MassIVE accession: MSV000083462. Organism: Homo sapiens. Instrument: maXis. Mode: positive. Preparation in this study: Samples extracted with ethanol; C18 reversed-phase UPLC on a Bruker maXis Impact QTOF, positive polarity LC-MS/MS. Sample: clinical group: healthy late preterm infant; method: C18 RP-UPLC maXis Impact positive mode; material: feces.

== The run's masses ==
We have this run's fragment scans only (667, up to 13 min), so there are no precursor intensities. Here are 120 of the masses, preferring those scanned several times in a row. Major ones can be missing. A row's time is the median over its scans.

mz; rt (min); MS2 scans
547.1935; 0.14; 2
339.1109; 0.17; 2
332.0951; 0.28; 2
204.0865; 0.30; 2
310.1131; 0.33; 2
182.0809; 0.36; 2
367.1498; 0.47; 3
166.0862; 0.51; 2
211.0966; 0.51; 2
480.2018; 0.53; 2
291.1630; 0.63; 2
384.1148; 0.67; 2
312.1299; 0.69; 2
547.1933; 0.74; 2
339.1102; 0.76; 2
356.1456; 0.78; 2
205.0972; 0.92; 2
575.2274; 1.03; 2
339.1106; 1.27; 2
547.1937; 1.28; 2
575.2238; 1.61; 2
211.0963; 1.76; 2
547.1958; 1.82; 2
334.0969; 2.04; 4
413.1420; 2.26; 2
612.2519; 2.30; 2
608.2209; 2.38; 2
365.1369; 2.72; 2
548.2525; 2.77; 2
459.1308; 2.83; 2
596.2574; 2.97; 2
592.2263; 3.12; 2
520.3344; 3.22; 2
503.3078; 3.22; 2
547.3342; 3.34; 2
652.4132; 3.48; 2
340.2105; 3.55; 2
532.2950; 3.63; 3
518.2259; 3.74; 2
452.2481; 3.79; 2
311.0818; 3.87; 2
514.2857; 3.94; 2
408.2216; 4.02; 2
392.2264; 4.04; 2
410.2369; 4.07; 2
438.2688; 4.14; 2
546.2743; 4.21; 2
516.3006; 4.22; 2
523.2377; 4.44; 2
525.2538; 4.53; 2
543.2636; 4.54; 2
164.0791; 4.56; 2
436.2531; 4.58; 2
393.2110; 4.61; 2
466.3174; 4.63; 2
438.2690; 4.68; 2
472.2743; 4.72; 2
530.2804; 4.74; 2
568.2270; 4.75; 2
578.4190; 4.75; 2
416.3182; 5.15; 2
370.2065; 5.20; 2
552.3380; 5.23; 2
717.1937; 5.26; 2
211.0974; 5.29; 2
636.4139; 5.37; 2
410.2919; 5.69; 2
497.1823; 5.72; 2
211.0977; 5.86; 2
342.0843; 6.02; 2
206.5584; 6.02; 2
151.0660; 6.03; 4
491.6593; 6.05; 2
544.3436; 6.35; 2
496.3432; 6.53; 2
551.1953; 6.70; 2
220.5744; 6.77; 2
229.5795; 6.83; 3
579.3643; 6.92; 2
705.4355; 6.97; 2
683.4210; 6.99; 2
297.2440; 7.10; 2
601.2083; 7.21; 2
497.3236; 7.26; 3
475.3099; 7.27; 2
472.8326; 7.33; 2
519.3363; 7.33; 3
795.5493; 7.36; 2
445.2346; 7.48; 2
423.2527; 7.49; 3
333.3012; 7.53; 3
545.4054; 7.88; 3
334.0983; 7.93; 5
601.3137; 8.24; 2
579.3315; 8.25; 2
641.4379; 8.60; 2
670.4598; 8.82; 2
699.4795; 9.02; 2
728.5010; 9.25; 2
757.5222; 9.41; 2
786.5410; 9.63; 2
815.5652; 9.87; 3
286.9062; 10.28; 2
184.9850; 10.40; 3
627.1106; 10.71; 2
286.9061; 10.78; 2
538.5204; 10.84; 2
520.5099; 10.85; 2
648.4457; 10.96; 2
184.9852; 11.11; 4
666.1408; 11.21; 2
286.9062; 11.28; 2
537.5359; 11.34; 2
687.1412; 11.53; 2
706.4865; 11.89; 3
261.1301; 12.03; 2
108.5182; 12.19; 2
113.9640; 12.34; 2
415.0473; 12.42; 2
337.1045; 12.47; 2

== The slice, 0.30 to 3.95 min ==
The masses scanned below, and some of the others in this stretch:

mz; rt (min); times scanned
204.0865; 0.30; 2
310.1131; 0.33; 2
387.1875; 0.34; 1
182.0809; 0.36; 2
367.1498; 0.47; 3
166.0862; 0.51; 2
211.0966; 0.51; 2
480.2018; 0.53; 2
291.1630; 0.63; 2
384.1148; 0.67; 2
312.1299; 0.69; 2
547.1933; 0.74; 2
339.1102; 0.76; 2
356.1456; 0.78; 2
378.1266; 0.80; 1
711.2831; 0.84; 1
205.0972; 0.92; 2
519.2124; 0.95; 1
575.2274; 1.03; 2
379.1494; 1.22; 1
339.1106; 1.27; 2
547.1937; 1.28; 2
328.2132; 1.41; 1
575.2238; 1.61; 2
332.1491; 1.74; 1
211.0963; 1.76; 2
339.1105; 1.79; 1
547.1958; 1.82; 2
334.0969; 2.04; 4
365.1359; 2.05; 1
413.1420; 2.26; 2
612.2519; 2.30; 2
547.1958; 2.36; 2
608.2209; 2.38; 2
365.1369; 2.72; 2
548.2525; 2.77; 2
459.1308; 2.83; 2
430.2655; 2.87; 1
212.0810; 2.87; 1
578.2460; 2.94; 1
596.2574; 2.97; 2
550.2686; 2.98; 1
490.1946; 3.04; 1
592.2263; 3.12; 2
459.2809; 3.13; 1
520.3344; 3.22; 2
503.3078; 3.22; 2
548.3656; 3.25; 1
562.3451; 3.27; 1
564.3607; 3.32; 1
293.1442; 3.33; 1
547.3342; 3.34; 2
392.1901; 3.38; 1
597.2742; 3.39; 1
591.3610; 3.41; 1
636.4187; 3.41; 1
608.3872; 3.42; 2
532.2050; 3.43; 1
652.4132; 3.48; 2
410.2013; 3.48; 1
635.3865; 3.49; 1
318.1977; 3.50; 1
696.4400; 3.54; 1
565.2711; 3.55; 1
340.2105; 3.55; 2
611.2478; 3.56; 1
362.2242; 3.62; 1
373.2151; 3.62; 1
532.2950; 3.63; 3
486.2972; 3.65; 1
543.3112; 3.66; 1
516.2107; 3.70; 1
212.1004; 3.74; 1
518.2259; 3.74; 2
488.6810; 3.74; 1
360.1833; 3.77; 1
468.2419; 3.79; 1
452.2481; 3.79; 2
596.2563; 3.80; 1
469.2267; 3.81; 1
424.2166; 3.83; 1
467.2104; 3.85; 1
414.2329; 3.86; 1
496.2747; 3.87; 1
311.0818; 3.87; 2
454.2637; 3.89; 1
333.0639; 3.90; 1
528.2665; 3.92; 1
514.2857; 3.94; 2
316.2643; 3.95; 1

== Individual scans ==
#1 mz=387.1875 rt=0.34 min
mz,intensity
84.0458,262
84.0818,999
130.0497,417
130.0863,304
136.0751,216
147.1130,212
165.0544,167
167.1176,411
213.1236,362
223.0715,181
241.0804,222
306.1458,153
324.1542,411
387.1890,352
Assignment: Best ion formula, uncertain: C16H27N4O7+.
Peaks: 84.0458: C4H6NO+; 84.0818: C5H10N+; 130.0497: C5H8NO3+; 130.0863: C6H12NO2+; 136.0751: C8H10NO+; 147.1130: C6H15N2O2+; 165.0544: C9H9O3+; 167.1176: C9H15N2O+; 213.1236: C10H17N2O3+; 223.0715: C10H11N2O4+; 241.0804: C5H13N4O7+; 306.1458: C15H20N3O4+; 324.1542: C15H22N3O5+; 387.1890: C16H27N4O7+ (precursor)

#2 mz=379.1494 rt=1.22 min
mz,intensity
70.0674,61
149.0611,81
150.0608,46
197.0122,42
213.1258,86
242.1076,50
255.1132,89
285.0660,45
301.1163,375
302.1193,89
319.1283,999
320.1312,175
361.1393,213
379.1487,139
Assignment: Losses from the precursor: H2O to 361.1393, C2H4O2 to 319.1283. Ranked ion formulas (unconfirmed): C19H21F2N2O4+, score 0.74. Top candidate: [M+H]+ of C19H20F2N2O4. Under C19H21F2N2O4+: assigned product ions: 361.1393 C19H19F2N2O3+, 319.1283 C17H17F2N2O2+, 301.1163 C17H15F2N2O+. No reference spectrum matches.

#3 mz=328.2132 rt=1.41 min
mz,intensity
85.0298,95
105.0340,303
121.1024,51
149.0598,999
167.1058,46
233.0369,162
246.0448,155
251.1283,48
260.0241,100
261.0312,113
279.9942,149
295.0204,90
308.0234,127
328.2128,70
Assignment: Ion C17H30NO5+, likely [M+NH4]+ of C17H26O5; structure open. Class: Benzene and substituted derivatives.
Chance of each structure for C17H26O5 [M+NH4]+: 2-[2-(2-butoxyethoxy)ethoxy]ethyl benzoate, CCCCOCCOCCOCCOC(=O)c1ccccc1 (in silico): 15%; CC(C)COCCOCCOCCOC(=O)c1ccccc1 (in silico): 3%; none of these: 82%
Peaks: 85.0298: C4H5O2+; 105.0340: C7H5O+; 121.1024: C9H13+; 149.0598: C9H9O2+; 167.1058: C10H15O2+; 251.1283: C14H19O4+; 328.2128: C17H30NO5+ (precursor)

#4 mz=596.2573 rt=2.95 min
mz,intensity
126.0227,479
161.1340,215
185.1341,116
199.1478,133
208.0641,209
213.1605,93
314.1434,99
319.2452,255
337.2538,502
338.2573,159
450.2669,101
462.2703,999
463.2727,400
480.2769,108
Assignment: [M+H]+ of C26H45NO10S2; a weak lead is 3-Sulfocholyltaurine, CC(CCC(=O)NCCS(=O)(=O)O)C1CCC2C3C(O)CC4CC(OS(=O)(=O)O)CCC4(C)C3CC(O)C12C or something close to it. Class: Steroids and steroid derivatives.
Chance of each structure for C26H45NO10S2 [M+H]+: 3-Sulfocholyltaurine, CC(CCC(=O)NCCS(=O)(=O)O)C1CCC2C3C(O)CC4CC(OS(=O)(=O)O)CCC4(C)C3CC(O)C12C: 34%; CC(CCC(=O)NCCS(=O)(=O)O)C1CCC2C3C(OS(=O)(=O)O)CC4CC(O)CCC4(C)C3CC(O)C12C: 13%; CC(CCC(=O)NCCS(=O)(=O)O)C1CCC2C3C(OS(=O)(=O)O)C(O)C4CC(O)CCC4(C)C3CCC12C: 6%; none of these: 47%
Peaks: 126.0227: C2H8NO3S+; 161.1340: C12H17+; 185.1341: C14H17+; 199.1478: C15H19+; 208.0641: C7H14NO4S+; 337.2538: C24H33O+; 450.2669: C25H40NO4S+

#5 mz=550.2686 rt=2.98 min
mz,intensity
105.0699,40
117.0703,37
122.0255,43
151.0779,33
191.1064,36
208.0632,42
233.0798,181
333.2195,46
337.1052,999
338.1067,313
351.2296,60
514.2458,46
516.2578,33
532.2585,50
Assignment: Ion C24H41N5NaO6S+, likely [M+Na]+ of C24H41N5O6S; structure open. This ion alone may not settle the call.
Peaks: 532.2585: C24H39N5NaO5S+

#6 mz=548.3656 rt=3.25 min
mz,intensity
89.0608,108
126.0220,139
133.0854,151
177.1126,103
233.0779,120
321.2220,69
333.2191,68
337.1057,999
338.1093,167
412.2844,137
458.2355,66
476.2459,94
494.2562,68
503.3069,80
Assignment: Best ion formula, uncertain: C24H54NO12+. A better scan would help confirm this. Much of the strong signal is not assigned to this ion.

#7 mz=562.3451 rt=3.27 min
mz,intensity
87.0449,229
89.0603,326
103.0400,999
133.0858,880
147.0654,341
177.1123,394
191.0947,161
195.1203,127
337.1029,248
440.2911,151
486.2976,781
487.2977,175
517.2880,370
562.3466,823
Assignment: Best ion formula, uncertain: C24H52NO13+.
Peaks: 87.0449: C4H7O2+; 89.0603: C4H9O2+; 103.0400: C4H7O3+; 133.0858: C6H13O3+; 147.0654: C6H11O4+; 177.1123: C8H17O4+; 517.2880: C22H45O13+; 562.3466: C24H52NO13+ (precursor)

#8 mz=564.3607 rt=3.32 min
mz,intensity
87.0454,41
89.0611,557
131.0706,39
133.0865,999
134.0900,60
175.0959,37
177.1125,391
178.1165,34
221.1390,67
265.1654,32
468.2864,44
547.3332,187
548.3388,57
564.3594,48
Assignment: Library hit: dodecaethylene glycol; C24H50O13; [M+NH4]+; OCCOCCOCCOCCOCCOCCOCCOCCOCCOCCOCCOCCO. Class: Organic oxygen compounds / Organooxygen compounds.
Peaks: 87.0454: C4H7O2+; 89.0611: C4H9O2+ (piece *CCOCCO); 131.0706: C6H11O3+; 133.0865: C6H13O3+ (piece *CCOCCOCCO); 175.0959: C8H15O4+; 177.1125: C8H17O4+ (piece *CCOCCOCCOCCO); 221.1390: C10H21O5+ (piece *CCOCCOCCOCCOCCO); 265.1654: C12H25O6+ (piece *CCOCCOCCOCCOCCOCCO); 547.3332: C24H51O13+; 564.3594: C24H54NO13+ (precursor)

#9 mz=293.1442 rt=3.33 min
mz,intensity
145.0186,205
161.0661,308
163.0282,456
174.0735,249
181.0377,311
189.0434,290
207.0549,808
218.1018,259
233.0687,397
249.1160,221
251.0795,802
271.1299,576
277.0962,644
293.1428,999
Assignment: Reads as calcium adduct ion (CaC15H25O3+).

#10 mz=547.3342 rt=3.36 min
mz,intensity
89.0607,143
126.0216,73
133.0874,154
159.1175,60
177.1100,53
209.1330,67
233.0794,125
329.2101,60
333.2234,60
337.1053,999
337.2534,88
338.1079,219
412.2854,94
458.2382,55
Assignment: Comes out with scan 8, and the two masses fit one molecule, C24H50O13, as [M+NH4]+ there and [M+H]+ here. The ion is then C24H51O13+.

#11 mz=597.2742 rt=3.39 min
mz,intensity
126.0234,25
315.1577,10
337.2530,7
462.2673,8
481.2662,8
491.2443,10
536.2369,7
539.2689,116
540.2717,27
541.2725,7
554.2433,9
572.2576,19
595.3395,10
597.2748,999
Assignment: Best ion formula, uncertain: C26H45O15+. A better scan would help confirm this.
Peaks: 315.1577: C19H23O4+; 337.2530: C24H33O+; 481.2662: C22H41O11+; 539.2689: C24H43O13+; 597.2748: C26H45O15+ (precursor)

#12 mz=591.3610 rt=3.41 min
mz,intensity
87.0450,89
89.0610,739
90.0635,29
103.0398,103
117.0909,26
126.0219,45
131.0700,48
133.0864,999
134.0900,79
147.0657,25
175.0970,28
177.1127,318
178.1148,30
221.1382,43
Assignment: C26H54O14, seen as [M+H]+. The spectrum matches HO-PEG13-OH, OCCOCCOCCOCCOCCOCCOCCOCCOCCOCCOCCOCCOCCO (MSI level 2).
Peaks: 87.0450: C4H7O2+; 89.0610: C4H9O2+ (piece *CCOCCO); 117.0909: C6H13O2+; 131.0700: C6H11O3+; 133.0864: C6H13O3+ (piece *CCOCCOCCO); 175.0970: C8H15O4+; 177.1127: C8H17O4+ (piece *CCOCCOCCOCCO); 221.1382: C10H21O5+ (piece *CCOCCOCCOCCOCCO)

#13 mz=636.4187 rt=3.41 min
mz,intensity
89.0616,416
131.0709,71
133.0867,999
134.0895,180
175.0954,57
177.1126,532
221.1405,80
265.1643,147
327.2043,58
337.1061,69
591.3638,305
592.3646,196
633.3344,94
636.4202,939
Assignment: Ion C28H62NO14+, likely [M+NH4]+ of C28H58O14; structure open.
Chance of each structure for C28H58O14 [M+NH4]+: CCOCCOCCOCCOCCOCCOCCOCCOCCOCCOCCOCCOCCOCCO: 44%; none of these: 56%
Peaks: 131.0709: C6H11O3+; 133.0867: C6H13O3+; 177.1126: C8H17O4+; 221.1405: C10H21O5+; 265.1643: C12H25O6+; 327.2043: C14H31O8+; 591.3638: C26H55O14+; 636.4202: C28H62NO14+ (precursor)

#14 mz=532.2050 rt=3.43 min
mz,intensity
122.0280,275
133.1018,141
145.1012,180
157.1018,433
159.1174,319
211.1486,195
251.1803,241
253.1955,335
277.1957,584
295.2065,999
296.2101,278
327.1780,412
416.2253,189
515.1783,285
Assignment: Best ion formula, uncertain: C24H38NO8S2+. Class: Steroids and steroid derivatives.
Peaks: 122.0280: C3H8NO2S+; 133.1018: C10H13+; 145.1012: C11H13+; 157.1018: C12H13+; 159.1174: C12H15+; 211.1486: C16H19+; 251.1803: C19H23+; 253.1955: C19H25+; 277.1957: C21H25+; 295.2065: C21H27O+; 327.1780: C21H27OS+; 515.1783: C24H35O8S2+

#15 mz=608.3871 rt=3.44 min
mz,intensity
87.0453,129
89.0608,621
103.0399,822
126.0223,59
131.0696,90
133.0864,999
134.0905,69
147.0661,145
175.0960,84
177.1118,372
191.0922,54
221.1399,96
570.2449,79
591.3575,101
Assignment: Appears at about the same time as scan 12, and together they fit one molecule, C26H54O14, as [M+H]+ there and [M+NH4]+ here. Likely HO-PEG13-OH, OCCOCCOCCOCCOCCOCCOCCOCCOCCOCCOCCOCCOCCO (C26H54O14, [M+NH4]+). Class: Organooxygen compounds.
Chance of each structure for C26H54O14 [M+NH4]+: HO-PEG13-OH, OCCOCCOCCOCCOCCOCCOCCOCCOCCOCCOCCOCCOCCO: 89%; none of these: 11%
Peaks: 87.0453: C4H7O2+; 89.0608: C4H9O2+ (piece *CCOCCO); 103.0399: C4H7O3+; 131.0696: C6H11O3+; 133.0864: C6H13O3+ (piece *CCOCCOCCO); 147.0661: C6H11O4+; 175.0960: C8H15O4+; 177.1118: C8H17O4+ (piece *CCOCCOCCOCCO); 191.0922: C8H15O5+; 221.1399: C10H21O5+ (piece *CCOCCOCCOCCOCCO); 591.3575: C26H55O14+

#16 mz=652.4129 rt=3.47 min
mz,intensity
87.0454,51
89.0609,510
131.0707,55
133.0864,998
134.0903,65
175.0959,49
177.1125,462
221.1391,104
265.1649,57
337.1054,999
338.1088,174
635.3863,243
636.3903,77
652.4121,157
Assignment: The ion is C28H62NO15+. Class: Organooxygen compounds.
Peaks: 87.0454: C4H7O2+; 89.0609: C4H9O2+; 131.0707: C6H11O3+; 133.0864: C6H13O3+; 175.0959: C8H15O4+; 177.1125: C8H17O4+; 221.1391: C10H21O5+; 265.1649: C12H25O6+; 635.3863: C28H59O15+; 652.4121: C28H62NO15+ (precursor)

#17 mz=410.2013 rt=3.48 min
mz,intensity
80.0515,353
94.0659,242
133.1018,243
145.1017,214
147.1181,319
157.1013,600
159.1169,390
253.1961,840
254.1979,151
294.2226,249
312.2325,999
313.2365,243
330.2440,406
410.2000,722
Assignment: Losses from the precursor: SO3 to 330.2440. Fragments with one fitting formula: 147.1181 C11H15+, 145.1017 C11H13+, 133.1018 C10H13+, 94.0659 C6H8N+. Formula: undetermined. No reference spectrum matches.

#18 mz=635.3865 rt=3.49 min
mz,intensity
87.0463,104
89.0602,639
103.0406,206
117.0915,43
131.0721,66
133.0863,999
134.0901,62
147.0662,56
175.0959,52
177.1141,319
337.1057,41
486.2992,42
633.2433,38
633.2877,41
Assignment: Likely HO-PEG14-OH, OCCOCCOCCOCCOCCOCCOCCOCCOCCOCCOCCOCCOCCOCCO (C28H58O15, [M+H]+). Class: Organooxygen compounds.
Chance of each structure for C28H58O15 [M+H]+: HO-PEG14-OH, OCCOCCOCCOCCOCCOCCOCCOCCOCCOCCOCCOCCOCCOCCO: 80%; none of these: 20%
Peaks: 89.0602: C4H9O2+ (piece *CCOCCO); 103.0406: C4H7O3+; 117.0915: C6H13O2+; 133.0863: C6H13O3+ (piece *CCOCCOCCO); 147.0662: C6H11O4+; 175.0959: C8H15O4+; 177.1141: C8H17O4+ (piece *CCOCCOCCOCCO)

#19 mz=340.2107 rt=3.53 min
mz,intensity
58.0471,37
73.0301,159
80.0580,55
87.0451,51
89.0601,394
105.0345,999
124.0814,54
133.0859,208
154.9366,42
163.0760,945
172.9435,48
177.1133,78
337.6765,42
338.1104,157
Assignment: Fragments with one fitting formula: 89.0601 C4H9O2+, 87.0451 C4H7O2+. Ranked ion formulas (unconfirmed): C18H30NO5+, score 0.15. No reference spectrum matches.

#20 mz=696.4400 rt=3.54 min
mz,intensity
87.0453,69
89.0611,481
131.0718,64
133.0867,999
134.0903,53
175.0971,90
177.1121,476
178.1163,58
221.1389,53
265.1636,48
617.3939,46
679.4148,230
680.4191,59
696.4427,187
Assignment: Likely HO-PEG15-OH, OCCOCCOCCOCCOCCOCCOCCOCCOCCOCCOCCOCCOCCOCCOCCO (C30H62O16, [M+NH4]+). Class: Organooxygen compounds.
Chance of each structure for C30H62O16 [M+NH4]+: HO-PEG15-OH, OCCOCCOCCOCCOCCOCCOCCOCCOCCOCCOCCOCCOCCOCCOCCO: 75%; none of these: 25%
Peaks: 87.0453: C4H7O2+; 89.0611: C4H9O2+ (piece *CCOCCO); 131.0718: C6H11O3+; 133.0867: C6H13O3+ (piece *CCOCCOCCO); 175.0971: C8H15O4+; 177.1121: C8H17O4+ (piece *CCOCCOCCOCCO); 221.1389: C10H21O5+ (piece *CCOCCOCCOCCOCCO); 265.1636: C12H25O6+ (piece *CCOCCOCCOCCOCCOCCO); 679.4148: C30H63O16+; 696.4427: C30H66NO16+ (precursor)

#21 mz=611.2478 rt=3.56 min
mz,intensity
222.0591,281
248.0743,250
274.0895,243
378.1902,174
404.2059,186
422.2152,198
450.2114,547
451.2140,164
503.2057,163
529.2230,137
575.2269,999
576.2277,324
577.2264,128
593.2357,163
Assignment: Losses from the precursor: H2O to 593.2357, 2 H2O to 575.2269. Formula: undetermined. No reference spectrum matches.

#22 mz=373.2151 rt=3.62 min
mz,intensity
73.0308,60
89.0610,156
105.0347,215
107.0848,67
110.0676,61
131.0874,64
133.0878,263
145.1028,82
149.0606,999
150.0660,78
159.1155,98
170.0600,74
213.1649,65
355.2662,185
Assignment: Fragments with one fitting formula: 145.1028 C11H13+, 89.0610 C4H9O2+. Formula: undetermined. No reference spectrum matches.

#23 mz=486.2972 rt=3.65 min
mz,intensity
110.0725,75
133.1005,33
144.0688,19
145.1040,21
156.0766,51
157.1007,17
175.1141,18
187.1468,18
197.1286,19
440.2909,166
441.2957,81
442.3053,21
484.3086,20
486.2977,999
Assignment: Best ion formula, uncertain: C27H40N3O5+.
Peaks: 110.0725: C5H8N3+; 133.1005: C10H13+; 156.0766: C6H10N3O2+; 157.1007: C12H13+; 197.1286: C10H17N2O2+; 440.2909: C26H38N3O3+; 442.3053: C26H40N3O3+; 486.2977: C27H40N3O5+ (precursor)

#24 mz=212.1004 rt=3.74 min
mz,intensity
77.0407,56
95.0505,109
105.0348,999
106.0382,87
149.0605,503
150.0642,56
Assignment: Likely 2-(2-Hydroxyethoxy)ethyl benzoate, O=C(OCCOCCO)c1ccccc1 (C11H14O4, [M+H]+). Class: Benzene and substituted derivatives. The selected precursor is its M+1 isotope peak.

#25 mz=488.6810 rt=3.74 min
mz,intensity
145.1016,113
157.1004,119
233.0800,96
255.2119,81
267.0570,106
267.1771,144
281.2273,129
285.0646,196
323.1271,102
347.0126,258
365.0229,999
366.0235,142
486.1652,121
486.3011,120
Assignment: Fragments with one fitting formula: 145.1016 C11H13+. Formula: undetermined. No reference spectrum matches.

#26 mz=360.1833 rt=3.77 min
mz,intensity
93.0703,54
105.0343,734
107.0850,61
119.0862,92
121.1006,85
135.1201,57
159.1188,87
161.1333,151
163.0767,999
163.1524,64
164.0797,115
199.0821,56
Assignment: [M+NH4]+ of C20H22O5; best candidate, uncertain: Di(propylene glycol) dibenzoate, CC(COCC(C)OC(=O)c1ccccc1)OC(=O)c1ccccc1. Class: Benzene and substituted derivatives.
Chance of each structure for C20H22O5 [M+NH4]+: Di(propylene glycol) dibenzoate, CC(COCC(C)OC(=O)c1ccccc1)OC(=O)c1ccccc1: 61%; 2-(2-benzoyloxypropoxy)propyl benzoate, CC(COC(=O)c1ccccc1)OCC(C)OC(=O)c1ccccc1: 14%; 2-(1-benzoyloxypropan-2-yloxy)propyl benzoate, CC(COC(=O)c1ccccc1)OC(C)COC(=O)c1ccccc1: 6%; 3-(3-benzoyloxypropoxy)propyl benzoate, O=C(OCCCOCCCOC(=O)c1ccccc1)c1ccccc1: 4%; none of these: 15%
Peaks: 93.0703: C7H9+; 105.0343: C7H5O+; 107.0850: C8H11+; 119.0862: C9H11+; 121.1006: C9H13+; 161.1333: C12H17+; 163.0767: C10H11O2+

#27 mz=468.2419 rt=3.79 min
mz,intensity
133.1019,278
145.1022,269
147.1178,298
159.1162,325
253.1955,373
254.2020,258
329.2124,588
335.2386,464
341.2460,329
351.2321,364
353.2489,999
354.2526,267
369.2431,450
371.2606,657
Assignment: Fragments with one fitting formula: 147.1178 C11H15+, 145.1022 C11H13+, 133.1019 C10H13+. Ranked ion formulas (unconfirmed): C27H35ClN3O2+, score 0.13. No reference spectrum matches.

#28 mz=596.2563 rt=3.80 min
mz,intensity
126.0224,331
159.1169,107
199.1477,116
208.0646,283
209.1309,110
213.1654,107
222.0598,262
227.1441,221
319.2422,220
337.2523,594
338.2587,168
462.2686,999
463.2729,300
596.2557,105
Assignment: [M+H]+ of C26H45NO10S2; a weak lead is 3-Sulfocholyltaurine, CC(CCC(=O)NCCS(=O)(=O)O)C1CCC2C3C(O)CC4CC(OS(=O)(=O)O)CCC4(C)C3CC(O)C12C or something close to it. Class: Steroids and steroid derivatives.
Chance of each structure for C26H45NO10S2 [M+H]+: 3-Sulfocholyltaurine, CC(CCC(=O)NCCS(=O)(=O)O)C1CCC2C3C(O)CC4CC(OS(=O)(=O)O)CCC4(C)C3CC(O)C12C: 22%; CC(CCC(=O)NCCS(=O)(=O)O)C1CCC2C3C(OS(=O)(=O)O)CC4CC(O)CCC4(C)C3CC(O)C12C: 13%; CC(CCC(=O)NCCS(=O)(=O)O)C1CCC2C3C(OS(=O)(=O)O)C(O)C4CC(O)CCC4(C)C3CCC12C: 6%; none of these: 59%
Peaks: 126.0224: C2H8NO3S+; 159.1169: C12H15+; 199.1477: C15H19+; 208.0646: C7H14NO4S+; 213.1654: C16H21+; 227.1441: C16H19O+; 319.2422: C24H31+; 337.2523: C24H33O+; 596.2557: C26H46NO10S2+ (precursor)

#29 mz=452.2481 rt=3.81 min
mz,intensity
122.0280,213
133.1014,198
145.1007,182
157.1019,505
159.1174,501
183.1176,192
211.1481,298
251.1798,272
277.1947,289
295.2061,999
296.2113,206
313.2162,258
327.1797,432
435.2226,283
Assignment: Ion C24H38NO5S+, likely [M+H]+ of C24H37NO5S; structure open. Class: Steroids and steroid derivatives.
Peaks: 122.0280: C3H8NO2S+; 133.1014: C10H13+; 145.1007: C11H13+; 157.1019: C12H13+; 159.1174: C12H15+; 183.1176: C14H15+; 211.1481: C16H19+; 251.1798: C19H23+; 277.1947: C21H25+; 295.2061: C21H27O+; 313.2162: C21H29O2+; 327.1797: C21H27OS+; 435.2226: C24H35O5S+

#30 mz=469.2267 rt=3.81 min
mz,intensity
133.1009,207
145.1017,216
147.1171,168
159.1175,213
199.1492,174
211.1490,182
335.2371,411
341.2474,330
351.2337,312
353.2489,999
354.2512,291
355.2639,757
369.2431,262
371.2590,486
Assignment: Fragments with one fitting formula: 159.1175 C12H15+, 147.1171 C11H15+, 145.1017 C11H13+. Formula: undetermined. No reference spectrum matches.

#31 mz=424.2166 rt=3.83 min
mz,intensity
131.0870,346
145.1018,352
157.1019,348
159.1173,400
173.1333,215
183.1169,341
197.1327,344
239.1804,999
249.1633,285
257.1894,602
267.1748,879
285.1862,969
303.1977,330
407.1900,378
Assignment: Best ion formula, uncertain: C22H34NO5S+.
Peaks: 131.0870: C10H11+; 145.1018: C11H13+; 157.1019: C12H13+; 159.1173: C12H15+; 173.1333: C13H17+; 183.1169: C14H15+; 197.1327: C15H17+; 239.1804: C18H23+; 249.1633: C19H21+; 257.1894: C18H25O+; 267.1748: C19H23O+; 285.1862: C19H25O2+; 407.1900: C22H31O5S+

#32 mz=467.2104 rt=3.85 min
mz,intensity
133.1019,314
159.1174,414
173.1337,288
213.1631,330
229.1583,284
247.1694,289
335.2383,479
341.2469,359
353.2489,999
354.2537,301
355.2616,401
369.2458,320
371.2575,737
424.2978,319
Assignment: Fragments with one fitting formula: 173.1337 C13H17+, 159.1174 C12H15+, 133.1019 C10H13+. Formula: undetermined. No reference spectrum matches.

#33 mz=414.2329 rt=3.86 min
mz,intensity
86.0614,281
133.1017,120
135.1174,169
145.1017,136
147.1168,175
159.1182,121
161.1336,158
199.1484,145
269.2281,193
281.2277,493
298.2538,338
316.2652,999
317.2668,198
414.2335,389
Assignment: Best ion formula, uncertain: C21H36NO5S+. Class: Steroids and steroid derivatives.
Peaks: 86.0614: C4H8NO+; 133.1017: C10H13+; 135.1174: C10H15+; 145.1017: C11H13+; 147.1168: C11H15+; 159.1182: C12H15+; 161.1336: C12H17+; 199.1484: C15H19+; 269.2281: C20H29+; 316.2652: C21H34NO+; 414.2335: C21H36NO5S+ (precursor)

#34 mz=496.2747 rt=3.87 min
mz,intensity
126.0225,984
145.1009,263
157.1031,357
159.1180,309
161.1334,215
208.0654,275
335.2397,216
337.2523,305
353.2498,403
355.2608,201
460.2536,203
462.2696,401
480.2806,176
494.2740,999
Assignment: The ion is C26H42NO6S+. Class: Steroids and steroid derivatives.
Peaks: 126.0225: C2H8NO3S+; 145.1009: C11H13+; 159.1180: C12H15+; 161.1334: C12H17+; 208.0654: C7H14NO4S+; 337.2523: C24H33O+; 460.2536: C26H38NO4S+

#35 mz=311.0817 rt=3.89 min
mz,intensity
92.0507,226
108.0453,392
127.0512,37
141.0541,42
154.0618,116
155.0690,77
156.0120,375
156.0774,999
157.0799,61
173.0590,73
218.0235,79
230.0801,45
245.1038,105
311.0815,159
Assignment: Likely Sulfadimethoxine, COc1cc(NS(=O)(=O)c2ccc(N)cc2)nc(OC)n1 (C12H14N4O4S, [M+H]+). Class: Benzene and substituted derivatives.
Chance of each structure for C12H14N4O4S [M+H]+: Sulfadimethoxine, COc1cc(NS(=O)(=O)c2ccc(N)cc2)nc(OC)n1: 79%; sulphamoprine, COc1cc(OC)nc(NS(=O)(=O)c2ccc(N)cc2)n1: 9%; Sulfadoxine, COc1ncnc(NS(=O)(=O)c2ccc(N)cc2)c1OC: 5%; none of these: 7%
Peaks: 92.0507: C6H6N+ (piece *c1ccc(N)cc1); 108.0453: C6H6NO+; 141.0541: C7H9O3+; 154.0618: C6H8N3O2+ (piece *Nc1cc(OC)nc(OC)n1); 156.0120: C6H6NO2S+ (piece *S(=O)(=O)c1ccc(N)cc1); 156.0774: C6H10N3O2+ (piece *Nc1cc(OC)nc(OC)n1); 218.0235: C6H8N3O4S+ (piece *S(=O)(=O)Nc1cc(OC)nc(OC)n1); 245.1038: C12H13N4O2+; 311.0815: C12H15N4O4S+ (precursor)

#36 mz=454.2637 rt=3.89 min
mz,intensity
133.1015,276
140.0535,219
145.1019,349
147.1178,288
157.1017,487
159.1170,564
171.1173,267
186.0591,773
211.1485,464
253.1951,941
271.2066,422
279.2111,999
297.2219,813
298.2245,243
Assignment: Ion C24H40NO5S+, likely [M+H]+ of C24H39NO5S; structure open. Class: Steroids and steroid derivatives.
Peaks: 133.1015: C10H13+; 140.0535: C7H10NS+; 145.1019: C11H13+; 147.1178: C11H15+; 157.1017: C12H13+; 159.1170: C12H15+; 171.1173: C13H15+; 186.0591: C8H12NO2S+; 211.1485: C16H19+; 253.1951: C19H25+; 271.2066: C19H27O+; 279.2111: C21H27+; 297.2219: C21H29O+

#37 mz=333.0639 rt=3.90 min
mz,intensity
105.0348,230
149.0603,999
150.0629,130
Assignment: Elutes with scan 35, and the two masses fit one molecule, C12H14N4O4S, as [M+H]+ there and [M+Na]+ here. Likely Sulfadimethoxine, COc1cc(NS(=O)(=O)c2ccc(N)cc2)nc(OC)n1 (C12H14N4O4S, [M+Na]+). Class: Benzene and substituted derivatives. This ion alone may not settle the call.
Peaks: 105.0348: C7H5O+; 149.0603: C9H9O2+

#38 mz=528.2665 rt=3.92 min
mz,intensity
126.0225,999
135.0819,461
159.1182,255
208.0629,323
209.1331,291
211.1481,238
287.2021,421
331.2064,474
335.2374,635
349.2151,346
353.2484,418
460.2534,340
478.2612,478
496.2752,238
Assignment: Ion C26H42NO8S+, likely [M+H]+ of C26H41NO8S; structure open. Class: Steroids and steroid derivatives.
Peaks: 126.0225: C2H8NO3S+; 135.0819: C9H11O+; 159.1182: C12H15+; 208.0629: C7H14NO4S+; 209.1331: C16H17+; 211.1481: C16H19+; 287.2021: C19H27O2+; 331.2064: C24H27O+; 335.2374: C24H31O+; 349.2151: C24H29O2+; 353.2484: C24H33O2+

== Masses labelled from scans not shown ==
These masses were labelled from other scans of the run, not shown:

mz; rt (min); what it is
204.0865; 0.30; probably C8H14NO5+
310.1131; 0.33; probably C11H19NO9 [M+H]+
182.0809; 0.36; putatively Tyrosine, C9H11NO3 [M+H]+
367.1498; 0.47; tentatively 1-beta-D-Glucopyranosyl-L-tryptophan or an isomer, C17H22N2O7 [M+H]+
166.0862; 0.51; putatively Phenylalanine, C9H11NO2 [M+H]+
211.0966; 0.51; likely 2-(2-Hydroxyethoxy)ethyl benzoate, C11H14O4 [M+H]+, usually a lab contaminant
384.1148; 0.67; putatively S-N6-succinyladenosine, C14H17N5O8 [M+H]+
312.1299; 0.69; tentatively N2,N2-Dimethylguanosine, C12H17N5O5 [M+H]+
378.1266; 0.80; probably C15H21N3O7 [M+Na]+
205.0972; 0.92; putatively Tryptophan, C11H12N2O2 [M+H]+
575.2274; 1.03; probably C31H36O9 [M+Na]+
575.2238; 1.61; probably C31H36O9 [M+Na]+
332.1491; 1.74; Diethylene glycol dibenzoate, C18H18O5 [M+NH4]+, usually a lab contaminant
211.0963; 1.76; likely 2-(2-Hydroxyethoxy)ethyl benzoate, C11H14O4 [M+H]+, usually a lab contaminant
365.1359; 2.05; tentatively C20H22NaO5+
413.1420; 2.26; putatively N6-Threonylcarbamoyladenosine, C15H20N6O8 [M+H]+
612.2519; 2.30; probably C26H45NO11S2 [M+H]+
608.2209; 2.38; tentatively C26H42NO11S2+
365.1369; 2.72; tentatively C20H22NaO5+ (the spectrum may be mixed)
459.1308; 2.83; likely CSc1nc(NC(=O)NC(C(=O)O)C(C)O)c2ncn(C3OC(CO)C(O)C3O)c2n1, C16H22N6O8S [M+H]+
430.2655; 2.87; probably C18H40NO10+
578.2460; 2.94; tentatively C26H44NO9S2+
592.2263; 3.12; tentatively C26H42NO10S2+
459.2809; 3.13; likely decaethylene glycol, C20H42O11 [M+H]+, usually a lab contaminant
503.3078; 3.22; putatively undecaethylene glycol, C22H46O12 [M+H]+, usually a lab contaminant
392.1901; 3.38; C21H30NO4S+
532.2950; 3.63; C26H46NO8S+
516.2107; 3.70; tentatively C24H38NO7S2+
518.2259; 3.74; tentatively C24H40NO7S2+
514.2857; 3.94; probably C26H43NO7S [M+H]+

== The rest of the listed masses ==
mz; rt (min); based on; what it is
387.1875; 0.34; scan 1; tentatively C16H27N4O7+
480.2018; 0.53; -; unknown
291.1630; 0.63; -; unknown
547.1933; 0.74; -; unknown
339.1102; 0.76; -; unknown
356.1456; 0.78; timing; probably [M+H]+ of the molecule that gives 378.1266 (C15H21N3O7)
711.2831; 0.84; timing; probably [2M+H]+ of the molecule that gives 378.1266 (C15H21N3O7)
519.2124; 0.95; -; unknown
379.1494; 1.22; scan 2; unknown
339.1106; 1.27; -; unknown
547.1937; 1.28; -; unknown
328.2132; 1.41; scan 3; probably C17H26O5 [M+NH4]+
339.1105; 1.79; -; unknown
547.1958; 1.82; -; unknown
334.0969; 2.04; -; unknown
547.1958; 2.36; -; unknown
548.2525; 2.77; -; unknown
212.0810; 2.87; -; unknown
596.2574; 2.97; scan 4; tentatively 3-Sulfocholyltaurine or an isomer, C26H45NO10S2 [M+H]+
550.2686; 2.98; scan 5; probably C24H41N5O6S [M+Na]+
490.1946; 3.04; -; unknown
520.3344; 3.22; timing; probably [M+NH4]+ of the molecule that gives 503.3078 (putatively undecaethylene glycol), usually a lab contaminant
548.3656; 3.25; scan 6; tentatively C24H54NO12+ (the spectrum may be mixed)
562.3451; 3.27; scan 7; tentatively C24H52NO13+
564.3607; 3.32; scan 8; putatively dodecaethylene glycol, C24H50O13 [M+NH4]+, usually a lab contaminant
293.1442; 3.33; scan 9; probably a calcium adduct ion
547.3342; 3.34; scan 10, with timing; probably [M+H]+ of the molecule that gives 564.3607 (putatively dodecaethylene glycol), usually a lab contaminant
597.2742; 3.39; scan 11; tentatively C26H45O15+
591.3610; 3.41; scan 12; putatively HO-PEG13-OH, C26H54O14 [M+H]+, usually a lab contaminant
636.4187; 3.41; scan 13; probably C28H58O14 [M+NH4]+
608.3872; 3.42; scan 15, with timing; probably [M+NH4]+ of the molecule that gives 591.3610 (putatively HO-PEG13-OH), usually a lab contaminant
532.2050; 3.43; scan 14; tentatively C24H38NO8S2+
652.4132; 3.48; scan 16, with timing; probably [M+NH4]+ of the molecule that gives 635.3865 (likely HO-PEG14-OH), usually a lab contaminant
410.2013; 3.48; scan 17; unknown
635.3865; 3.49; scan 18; likely HO-PEG14-OH, C28H58O15 [M+H]+, usually a lab contaminant
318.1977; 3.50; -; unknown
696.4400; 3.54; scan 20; likely HO-PEG15-OH, C30H62O16 [M+NH4]+, usually a lab contaminant
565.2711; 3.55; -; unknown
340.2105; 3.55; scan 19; unknown
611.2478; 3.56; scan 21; unknown
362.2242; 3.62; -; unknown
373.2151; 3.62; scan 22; unknown
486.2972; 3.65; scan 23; tentatively C27H40N3O5+
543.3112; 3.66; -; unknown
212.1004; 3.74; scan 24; perhaps an isotope peak of C11H15O4+
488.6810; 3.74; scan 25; unknown
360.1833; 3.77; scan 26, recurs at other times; tentatively Di(propylene glycol) dibenzoate, C20H22O5 [M+NH4]+, usually a lab contaminant (perhaps background, or a peak's tail)
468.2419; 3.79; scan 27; unknown
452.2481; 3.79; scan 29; probably C24H37NO5S [M+H]+
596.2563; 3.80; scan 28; tentatively 3-Sulfocholyltaurine or an isomer, C26H45NO10S2 [M+H]+
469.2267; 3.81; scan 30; unknown
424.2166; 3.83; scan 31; tentatively C22H34NO5S+
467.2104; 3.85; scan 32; unknown
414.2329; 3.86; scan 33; tentatively C21H36NO5S+
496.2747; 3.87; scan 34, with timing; probably [M+H-H2O]+ of the molecule that gives 514.2857 (C26H43NO7S)
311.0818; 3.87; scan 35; likely Sulfadimethoxine, C12H14N4O4S [M+H]+, often an added standard
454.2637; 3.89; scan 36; probably C24H39NO5S [M+H]+
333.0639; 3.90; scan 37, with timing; probably [M+Na]+ of the molecule that gives 311.0818 (likely Sulfadimethoxine), often an added standard
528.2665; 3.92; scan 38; probably C26H41NO8S [M+H]+
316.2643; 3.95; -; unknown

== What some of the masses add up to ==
- At 0.80 min, 3 masses probably come from one molecule, C15H21N3O7: 378.1266 [M+Na]+, 356.1456 [M+H]+ and 711.2831 [2M+H]+.
- At 3.22 min, 2 masses probably come from one molecule, putatively undecaethylene glycol (C22H46O12), usually a lab contaminant: 503.3078 [M+H]+ and 520.3344 [M+NH4]+.
- At 3.32 min, 2 masses probably come from one molecule, putatively dodecaethylene glycol (C24H50O13), usually a lab contaminant: 564.3607 [M+NH4]+ and 547.3342 [M+H]+.
- At 3.41 min, 2 masses probably come from one molecule, putatively HO-PEG13-OH (C26H54O14), usually a lab contaminant: 591.3610 [M+H]+ and 608.3872 [M+NH4]+.
- At 3.49 min, 2 masses probably come from one molecule, likely HO-PEG14-OH (C28H58O15), usually a lab contaminant: 635.3865 [M+H]+ and 652.4132 [M+NH4]+.
- At 3.87 min, 2 masses probably come from one molecule, likely Sulfadimethoxine (C12H14N4O4S), often an added standard: 311.0818 [M+H]+ and 333.0639 [M+Na]+.
- At 3.94 min, 2 masses probably come from one molecule, C26H43NO7S: 514.2857 [M+H]+ and 496.2747 [M+H-H2O]+.